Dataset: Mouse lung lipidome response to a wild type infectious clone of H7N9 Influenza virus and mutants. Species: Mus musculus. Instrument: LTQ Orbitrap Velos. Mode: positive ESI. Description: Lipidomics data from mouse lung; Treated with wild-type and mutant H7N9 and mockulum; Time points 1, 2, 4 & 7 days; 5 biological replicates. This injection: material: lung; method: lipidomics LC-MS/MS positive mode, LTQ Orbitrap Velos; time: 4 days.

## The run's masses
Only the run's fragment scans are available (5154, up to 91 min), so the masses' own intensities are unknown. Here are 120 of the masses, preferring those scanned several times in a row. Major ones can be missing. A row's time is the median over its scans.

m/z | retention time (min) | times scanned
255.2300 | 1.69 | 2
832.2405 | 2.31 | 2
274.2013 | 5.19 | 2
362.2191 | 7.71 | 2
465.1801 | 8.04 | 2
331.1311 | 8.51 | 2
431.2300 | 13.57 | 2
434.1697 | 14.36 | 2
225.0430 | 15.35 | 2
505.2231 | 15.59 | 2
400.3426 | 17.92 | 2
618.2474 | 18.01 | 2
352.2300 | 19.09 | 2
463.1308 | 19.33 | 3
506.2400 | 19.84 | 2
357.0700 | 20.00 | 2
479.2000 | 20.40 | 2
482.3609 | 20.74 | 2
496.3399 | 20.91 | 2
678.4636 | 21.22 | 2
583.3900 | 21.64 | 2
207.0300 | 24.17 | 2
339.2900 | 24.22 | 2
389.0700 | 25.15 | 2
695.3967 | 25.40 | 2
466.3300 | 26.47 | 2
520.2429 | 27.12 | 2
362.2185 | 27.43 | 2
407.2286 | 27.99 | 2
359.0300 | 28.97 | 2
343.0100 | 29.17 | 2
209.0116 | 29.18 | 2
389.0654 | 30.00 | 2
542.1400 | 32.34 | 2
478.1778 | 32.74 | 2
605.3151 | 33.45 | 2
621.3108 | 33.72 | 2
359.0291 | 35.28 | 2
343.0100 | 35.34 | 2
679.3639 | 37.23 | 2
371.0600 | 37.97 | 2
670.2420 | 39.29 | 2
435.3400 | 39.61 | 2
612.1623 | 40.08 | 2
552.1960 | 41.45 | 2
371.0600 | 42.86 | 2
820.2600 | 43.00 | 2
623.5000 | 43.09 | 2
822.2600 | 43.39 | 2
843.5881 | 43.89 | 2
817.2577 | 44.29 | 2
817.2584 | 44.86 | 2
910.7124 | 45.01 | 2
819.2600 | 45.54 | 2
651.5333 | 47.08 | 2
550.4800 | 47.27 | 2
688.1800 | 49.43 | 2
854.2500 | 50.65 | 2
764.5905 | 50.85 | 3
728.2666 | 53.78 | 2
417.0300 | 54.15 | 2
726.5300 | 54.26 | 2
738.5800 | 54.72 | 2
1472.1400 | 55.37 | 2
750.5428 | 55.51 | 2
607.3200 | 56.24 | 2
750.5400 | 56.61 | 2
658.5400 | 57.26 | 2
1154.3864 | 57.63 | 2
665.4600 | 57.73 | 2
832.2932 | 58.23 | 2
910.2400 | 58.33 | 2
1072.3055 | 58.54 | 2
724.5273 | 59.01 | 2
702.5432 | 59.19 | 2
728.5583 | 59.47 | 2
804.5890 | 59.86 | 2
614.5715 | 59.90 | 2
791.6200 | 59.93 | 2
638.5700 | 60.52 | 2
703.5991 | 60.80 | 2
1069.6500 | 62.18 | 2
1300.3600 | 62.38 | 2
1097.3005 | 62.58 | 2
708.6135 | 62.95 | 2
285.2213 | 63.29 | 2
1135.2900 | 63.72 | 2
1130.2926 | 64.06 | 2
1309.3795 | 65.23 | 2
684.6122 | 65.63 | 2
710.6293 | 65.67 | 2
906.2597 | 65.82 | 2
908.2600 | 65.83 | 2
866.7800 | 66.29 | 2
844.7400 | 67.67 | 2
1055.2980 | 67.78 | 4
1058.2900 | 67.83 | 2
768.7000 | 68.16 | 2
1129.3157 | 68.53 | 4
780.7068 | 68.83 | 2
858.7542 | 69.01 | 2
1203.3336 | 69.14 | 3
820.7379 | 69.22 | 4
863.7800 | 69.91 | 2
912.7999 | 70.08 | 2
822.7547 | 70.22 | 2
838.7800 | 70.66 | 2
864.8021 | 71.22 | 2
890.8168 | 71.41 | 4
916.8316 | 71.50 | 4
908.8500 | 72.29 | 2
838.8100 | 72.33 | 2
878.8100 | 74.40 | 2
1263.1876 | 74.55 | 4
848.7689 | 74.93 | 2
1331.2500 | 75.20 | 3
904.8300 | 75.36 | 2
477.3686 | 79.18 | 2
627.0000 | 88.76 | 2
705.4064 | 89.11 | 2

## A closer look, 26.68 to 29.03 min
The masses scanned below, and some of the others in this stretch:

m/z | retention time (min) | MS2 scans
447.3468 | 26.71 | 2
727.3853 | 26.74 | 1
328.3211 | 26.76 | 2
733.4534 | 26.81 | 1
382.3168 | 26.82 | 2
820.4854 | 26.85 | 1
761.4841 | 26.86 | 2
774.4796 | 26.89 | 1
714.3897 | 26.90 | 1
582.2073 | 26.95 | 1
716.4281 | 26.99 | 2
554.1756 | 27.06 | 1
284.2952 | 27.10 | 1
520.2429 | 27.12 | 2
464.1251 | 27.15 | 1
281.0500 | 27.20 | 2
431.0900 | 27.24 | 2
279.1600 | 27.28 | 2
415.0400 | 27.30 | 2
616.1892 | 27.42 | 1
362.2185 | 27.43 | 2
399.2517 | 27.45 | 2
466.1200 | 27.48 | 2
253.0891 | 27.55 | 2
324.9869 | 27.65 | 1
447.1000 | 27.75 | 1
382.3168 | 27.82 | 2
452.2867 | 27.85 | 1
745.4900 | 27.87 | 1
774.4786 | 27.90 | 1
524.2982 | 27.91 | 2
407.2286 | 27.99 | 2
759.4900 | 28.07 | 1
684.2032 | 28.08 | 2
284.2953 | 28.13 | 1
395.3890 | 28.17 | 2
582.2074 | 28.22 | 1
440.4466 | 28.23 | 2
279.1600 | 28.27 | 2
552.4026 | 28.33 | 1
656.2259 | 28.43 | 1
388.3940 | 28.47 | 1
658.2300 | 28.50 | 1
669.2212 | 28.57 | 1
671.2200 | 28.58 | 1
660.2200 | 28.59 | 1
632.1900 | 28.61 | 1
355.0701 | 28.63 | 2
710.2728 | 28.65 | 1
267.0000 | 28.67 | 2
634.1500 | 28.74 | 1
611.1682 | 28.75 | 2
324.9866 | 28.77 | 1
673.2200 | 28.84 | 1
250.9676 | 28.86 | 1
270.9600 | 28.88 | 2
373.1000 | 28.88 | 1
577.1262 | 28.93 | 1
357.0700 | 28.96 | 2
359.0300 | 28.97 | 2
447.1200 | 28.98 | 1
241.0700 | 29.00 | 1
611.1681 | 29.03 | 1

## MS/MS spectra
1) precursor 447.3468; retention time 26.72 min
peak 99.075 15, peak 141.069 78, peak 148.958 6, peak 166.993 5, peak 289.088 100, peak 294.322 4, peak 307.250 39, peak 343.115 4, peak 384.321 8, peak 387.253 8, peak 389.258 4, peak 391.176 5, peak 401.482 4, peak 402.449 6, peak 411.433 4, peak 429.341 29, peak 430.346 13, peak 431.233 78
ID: Ion formula probably C28H47O4+. Some main peaks are unassigned, so the spectrum may be mixed.

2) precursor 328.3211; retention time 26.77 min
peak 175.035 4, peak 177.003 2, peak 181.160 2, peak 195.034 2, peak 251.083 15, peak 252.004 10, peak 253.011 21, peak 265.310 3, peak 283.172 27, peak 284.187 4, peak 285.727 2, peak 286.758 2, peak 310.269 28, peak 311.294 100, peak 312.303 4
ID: The ion is C20H42NO2+. (p = 0.99).
Peaks: 311.294 C20H39O2+ (loss of NH3)
Structure candidates for C20H38O2 [M+NH4]+, most likely first: oleyl acetate, CCCCCCCCC=CCCCCCCCCOC(C)=O, p=14% | Vaccenyl acetate, CCCCCCC=CCCCCCCCCCCOC(C)=O, p=3% | icosane-2,11-dione, CCCCCCCCCC(=O)CCCCCCCCC(C)=O, p=3% | something else, p=80%

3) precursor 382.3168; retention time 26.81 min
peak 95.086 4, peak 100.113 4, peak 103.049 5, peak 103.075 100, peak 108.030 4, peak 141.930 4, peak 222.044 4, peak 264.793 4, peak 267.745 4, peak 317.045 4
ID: No confident formula. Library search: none.

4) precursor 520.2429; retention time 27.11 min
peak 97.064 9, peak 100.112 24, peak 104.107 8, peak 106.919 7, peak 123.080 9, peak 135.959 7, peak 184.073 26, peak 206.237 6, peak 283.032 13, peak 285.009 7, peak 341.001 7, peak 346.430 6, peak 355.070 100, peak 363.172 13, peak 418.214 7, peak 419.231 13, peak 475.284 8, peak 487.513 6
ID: Likely siloxane background ion. (p = 0.95)

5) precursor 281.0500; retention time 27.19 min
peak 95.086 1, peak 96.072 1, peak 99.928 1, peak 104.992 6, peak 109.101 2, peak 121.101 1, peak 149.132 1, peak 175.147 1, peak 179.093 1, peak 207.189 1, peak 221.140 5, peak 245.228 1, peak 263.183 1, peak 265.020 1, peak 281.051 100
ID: No confident formula. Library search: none.

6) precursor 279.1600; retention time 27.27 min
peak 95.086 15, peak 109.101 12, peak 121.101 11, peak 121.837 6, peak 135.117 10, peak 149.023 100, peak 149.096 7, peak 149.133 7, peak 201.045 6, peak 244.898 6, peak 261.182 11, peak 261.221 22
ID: C16H23O4+; most likely C16H22O4 as [M+H]+. No structure assigned. (p = 0.92). Class: Benzene and substituted derivatives.
Peaks: 95.086 C7H11+ | 109.101 C8H13+ | 121.101 C9H13+ | 135.117 C10H15+ | 149.023 C8H5O3+ | 149.096 C10H13O+ | 149.133 C11H17+

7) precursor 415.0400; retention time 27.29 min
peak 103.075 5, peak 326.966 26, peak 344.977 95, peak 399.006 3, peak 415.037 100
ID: Likely inorganic or metal-containing ion. (p = 0.80)

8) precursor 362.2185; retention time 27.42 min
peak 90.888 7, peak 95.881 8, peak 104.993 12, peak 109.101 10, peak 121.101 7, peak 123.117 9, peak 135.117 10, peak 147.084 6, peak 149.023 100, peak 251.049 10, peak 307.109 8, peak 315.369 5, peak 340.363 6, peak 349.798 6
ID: Low-mass fragments fit 135.117 C10H15+, 123.117 C9H15+, 121.101 C9H13+, 109.101 C8H13+. No confident formula. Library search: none.

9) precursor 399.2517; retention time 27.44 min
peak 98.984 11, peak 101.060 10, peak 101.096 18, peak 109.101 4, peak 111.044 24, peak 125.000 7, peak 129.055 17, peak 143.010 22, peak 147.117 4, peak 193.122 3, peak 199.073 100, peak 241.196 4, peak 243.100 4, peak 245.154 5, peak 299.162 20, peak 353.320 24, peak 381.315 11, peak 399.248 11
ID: Likely Tri(butoxyethyl)phosphate, CCCCOCCOP(=O)(OCCOCCCC)OCCOCCCC or a close isomer (C18H39O7P, [M+H]+). (p = 0.87).
Peaks: 98.984 H4O4P+ | 101.060 C5H9O2+ | 101.096 C6H13O+ | 109.101 C8H13+ | 111.044 C6H7O2+ | 125.000 C2H6O4P+ | 129.055 C6H9O3+ | 143.010 C2H8O5P+ | 147.117 C11H15+ | 199.073 C6H16O5P+ | 243.100 C8H20O6P+ | 299.162 C12H28O6P+ | 399.248 C18H40O7P+ precursor
Structure candidates for C18H39O7P [M+H]+, most likely first: Tri(butoxyethyl)phosphate, CCCCOCCOP(=O)(OCCOCCCC)OCCOCCCC, p=44% | something else, p=56%

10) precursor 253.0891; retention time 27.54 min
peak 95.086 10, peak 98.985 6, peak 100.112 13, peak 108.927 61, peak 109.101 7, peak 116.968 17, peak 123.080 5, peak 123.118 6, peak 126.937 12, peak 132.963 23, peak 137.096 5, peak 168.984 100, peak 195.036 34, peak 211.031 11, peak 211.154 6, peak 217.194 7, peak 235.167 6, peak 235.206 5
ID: Low-mass fragments fit 137.096 C9H13O+, 123.118 C9H15+, 109.101 C8H13+, 95.086 C7H11+. No confident formula. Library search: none.

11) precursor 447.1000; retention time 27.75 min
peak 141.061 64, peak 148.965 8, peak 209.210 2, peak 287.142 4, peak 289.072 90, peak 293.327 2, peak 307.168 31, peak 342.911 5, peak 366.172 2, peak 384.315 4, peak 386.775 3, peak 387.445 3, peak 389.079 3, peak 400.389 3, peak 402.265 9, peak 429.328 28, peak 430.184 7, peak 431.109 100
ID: Ranked ion formulas (unconfirmed): C24H19N2O5S+ 0.10. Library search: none.

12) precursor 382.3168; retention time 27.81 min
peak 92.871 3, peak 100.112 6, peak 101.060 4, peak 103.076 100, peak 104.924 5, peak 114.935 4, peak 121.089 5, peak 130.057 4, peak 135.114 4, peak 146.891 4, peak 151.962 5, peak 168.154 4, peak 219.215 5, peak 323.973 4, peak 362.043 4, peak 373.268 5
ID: Low-mass fragments fit 103.076 C5H11O2+, 100.112 C6H14N+. No confident formula. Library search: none.

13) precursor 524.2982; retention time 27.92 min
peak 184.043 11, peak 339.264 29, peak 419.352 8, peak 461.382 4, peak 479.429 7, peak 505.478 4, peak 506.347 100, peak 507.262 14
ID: The ion is C24H47NO9P+. A better scan would help confirm this. Some main peaks are unassigned, so the spectrum may be mixed.

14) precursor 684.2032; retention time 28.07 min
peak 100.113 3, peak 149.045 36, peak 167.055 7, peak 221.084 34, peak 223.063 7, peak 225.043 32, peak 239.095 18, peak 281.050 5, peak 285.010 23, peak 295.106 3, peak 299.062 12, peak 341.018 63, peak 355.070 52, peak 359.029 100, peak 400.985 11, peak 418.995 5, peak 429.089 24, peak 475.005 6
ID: Likely siloxane background ion. (p = 0.95)

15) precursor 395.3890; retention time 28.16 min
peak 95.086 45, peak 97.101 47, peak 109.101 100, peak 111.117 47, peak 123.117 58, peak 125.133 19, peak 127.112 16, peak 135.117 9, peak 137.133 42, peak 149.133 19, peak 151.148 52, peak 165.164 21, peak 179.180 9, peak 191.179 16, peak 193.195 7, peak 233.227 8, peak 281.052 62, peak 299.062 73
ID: Low-mass fragments fit 165.164 C12H21+, 151.148 C11H19+, 149.133 C11H17+, 137.133 C10H17+, 135.117 C10H15+, 127.112 C8H15O+, 125.133 C9H17+, 123.117 C9H15+, 111.117 C8H15+, 109.101 C8H13+, 97.101 C7H13+, 95.086 C7H11+. No confident formula. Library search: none.

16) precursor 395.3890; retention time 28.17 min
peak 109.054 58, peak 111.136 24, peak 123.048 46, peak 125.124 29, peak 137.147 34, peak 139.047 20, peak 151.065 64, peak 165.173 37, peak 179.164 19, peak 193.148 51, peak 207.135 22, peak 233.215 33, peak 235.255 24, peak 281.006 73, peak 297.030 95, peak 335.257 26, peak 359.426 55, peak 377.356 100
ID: The ion is C26H51O2+. A better scan would help confirm this. Some main peaks are unassigned, so the spectrum may be mixed.

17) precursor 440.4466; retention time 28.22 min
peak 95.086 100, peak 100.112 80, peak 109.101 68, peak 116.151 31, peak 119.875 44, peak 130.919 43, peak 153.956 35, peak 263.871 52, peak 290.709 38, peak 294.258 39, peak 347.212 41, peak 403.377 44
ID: Ion formula probably C28H58NO2+.

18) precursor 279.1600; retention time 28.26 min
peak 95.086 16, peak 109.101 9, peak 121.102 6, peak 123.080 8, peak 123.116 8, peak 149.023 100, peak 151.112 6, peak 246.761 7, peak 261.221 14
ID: C16H23O4+; most likely C16H22O4 as [M+H]+. No structure assigned. (p = 0.96). Class: Benzene and substituted derivatives.
Peaks: 95.086 C7H11+ | 109.101 C8H13+ | 121.102 C9H13+ | 123.080 C8H11O+ | 149.023 C8H5O3+ | 151.112 C10H15O+

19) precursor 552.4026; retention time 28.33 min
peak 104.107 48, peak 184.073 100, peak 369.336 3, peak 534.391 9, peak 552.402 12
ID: Fragments are those of a lysophosphatidylcholine. Mass fits LPC 20:0, C28H58NO7P, as [M+H]+. The spectrum gives chain length, not branching or attachment site.
Peaks: 104.107 C5H14NO+ | 184.073 C5H15NO4P+ | 534.391 C28H57NO6P+ (loss of H2O) | 552.402 C28H59NO7P+ precursor

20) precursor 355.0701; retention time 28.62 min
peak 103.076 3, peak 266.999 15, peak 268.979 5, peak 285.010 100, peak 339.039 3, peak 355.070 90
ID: Likely siloxane background ion. (p = 0.95)

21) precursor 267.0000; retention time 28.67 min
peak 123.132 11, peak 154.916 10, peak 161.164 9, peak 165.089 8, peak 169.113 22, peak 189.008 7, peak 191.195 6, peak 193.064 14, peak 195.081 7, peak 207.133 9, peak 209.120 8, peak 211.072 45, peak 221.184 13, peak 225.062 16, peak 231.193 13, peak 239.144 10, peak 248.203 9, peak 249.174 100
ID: Likely inorganic or metal-containing ion. A better scan would help confirm this. (p = 0.75)

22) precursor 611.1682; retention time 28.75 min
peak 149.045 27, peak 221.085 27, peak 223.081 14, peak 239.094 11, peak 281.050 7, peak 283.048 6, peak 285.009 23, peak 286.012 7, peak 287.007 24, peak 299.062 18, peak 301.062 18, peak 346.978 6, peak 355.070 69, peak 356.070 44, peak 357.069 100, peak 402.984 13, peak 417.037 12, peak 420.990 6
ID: Likely siloxane background ion. (p = 0.95)

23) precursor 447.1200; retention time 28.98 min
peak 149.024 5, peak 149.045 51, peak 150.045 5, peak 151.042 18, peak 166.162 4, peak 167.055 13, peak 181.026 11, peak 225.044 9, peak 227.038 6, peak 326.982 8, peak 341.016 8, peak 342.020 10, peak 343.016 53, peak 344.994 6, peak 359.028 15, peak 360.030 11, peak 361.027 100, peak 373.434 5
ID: No confident formula. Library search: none.

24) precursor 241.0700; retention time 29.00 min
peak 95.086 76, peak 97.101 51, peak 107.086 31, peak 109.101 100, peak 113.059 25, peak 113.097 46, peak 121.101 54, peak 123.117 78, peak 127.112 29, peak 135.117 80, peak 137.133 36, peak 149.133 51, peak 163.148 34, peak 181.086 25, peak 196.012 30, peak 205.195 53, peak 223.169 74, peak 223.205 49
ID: Precursor loses C2H7N to 196.012. Low-mass fragments fit 113.097 C7H13O+, 107.086 C8H11+, 95.086 C7H11+. No confident formula. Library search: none.

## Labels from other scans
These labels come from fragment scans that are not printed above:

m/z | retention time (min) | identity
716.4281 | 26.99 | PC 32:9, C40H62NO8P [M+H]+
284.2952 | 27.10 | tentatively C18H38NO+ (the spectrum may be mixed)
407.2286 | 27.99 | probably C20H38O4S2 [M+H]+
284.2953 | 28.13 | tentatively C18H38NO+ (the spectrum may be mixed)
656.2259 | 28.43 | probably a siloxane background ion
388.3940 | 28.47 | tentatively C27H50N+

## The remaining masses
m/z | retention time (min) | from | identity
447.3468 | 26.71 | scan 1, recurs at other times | tentatively C28H47O4+ (the spectrum may be mixed) (perhaps background, or a peak's tail)
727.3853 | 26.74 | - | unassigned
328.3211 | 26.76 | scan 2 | C20H42NO2+
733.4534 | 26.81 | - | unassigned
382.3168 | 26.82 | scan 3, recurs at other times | unassigned (perhaps background, or a peak's tail)
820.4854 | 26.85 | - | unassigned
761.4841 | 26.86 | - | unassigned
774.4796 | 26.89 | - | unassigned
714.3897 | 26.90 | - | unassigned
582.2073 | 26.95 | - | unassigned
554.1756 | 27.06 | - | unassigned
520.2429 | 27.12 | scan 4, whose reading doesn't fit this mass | unassigned
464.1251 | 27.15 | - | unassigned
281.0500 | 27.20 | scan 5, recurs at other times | unassigned (perhaps background, or a peak's tail)
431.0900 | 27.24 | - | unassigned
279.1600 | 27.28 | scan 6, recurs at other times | probably C16H22O4 [M+H]+ (perhaps background, or a peak's tail)
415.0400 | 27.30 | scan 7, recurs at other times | probably an inorganic or metal-containing ion (perhaps background, or a peak's tail)
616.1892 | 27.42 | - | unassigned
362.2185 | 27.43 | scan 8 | unassigned
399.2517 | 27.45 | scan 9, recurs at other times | likely Tri(butoxyethyl)phosphate or an isomer, C18H39O7P [M+H]+, usually a lab contaminant (perhaps background, or a peak's tail)
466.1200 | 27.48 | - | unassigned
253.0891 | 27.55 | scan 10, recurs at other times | unassigned (perhaps background, or a peak's tail)
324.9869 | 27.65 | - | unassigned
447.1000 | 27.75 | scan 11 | unassigned
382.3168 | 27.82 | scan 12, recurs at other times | unassigned (perhaps background, or a peak's tail)
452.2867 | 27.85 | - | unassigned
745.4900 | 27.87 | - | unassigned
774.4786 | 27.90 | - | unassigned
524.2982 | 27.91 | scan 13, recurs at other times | probably C24H47NO9P+ (the spectrum may be mixed) (perhaps background, or a peak's tail)
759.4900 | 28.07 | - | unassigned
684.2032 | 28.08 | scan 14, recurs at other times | probably a siloxane background ion (perhaps background, or a peak's tail)
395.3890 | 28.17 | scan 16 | probably C26H51O2+ (the spectrum may be mixed)
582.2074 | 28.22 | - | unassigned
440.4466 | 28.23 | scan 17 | tentatively C28H58NO2+
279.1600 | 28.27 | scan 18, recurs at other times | probably C16H22O4 [M+H]+ (perhaps background, or a peak's tail)
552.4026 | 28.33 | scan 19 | LPC 20:0, C28H58NO7P [M+H]+
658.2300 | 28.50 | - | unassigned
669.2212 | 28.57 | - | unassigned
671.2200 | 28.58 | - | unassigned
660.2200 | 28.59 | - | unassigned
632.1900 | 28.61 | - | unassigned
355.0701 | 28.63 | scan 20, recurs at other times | probably a siloxane background ion (perhaps background, or a peak's tail)
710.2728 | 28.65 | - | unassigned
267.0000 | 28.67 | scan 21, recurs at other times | probably an inorganic or metal-containing ion (perhaps background, or a peak's tail)
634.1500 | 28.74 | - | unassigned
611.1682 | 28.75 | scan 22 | probably a siloxane background ion
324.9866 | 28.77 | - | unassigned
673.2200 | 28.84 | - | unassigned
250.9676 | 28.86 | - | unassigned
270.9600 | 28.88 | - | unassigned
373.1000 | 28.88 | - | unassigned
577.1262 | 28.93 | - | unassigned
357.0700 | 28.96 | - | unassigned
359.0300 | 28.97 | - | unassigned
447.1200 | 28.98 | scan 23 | unassigned
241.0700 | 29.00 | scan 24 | unassigned
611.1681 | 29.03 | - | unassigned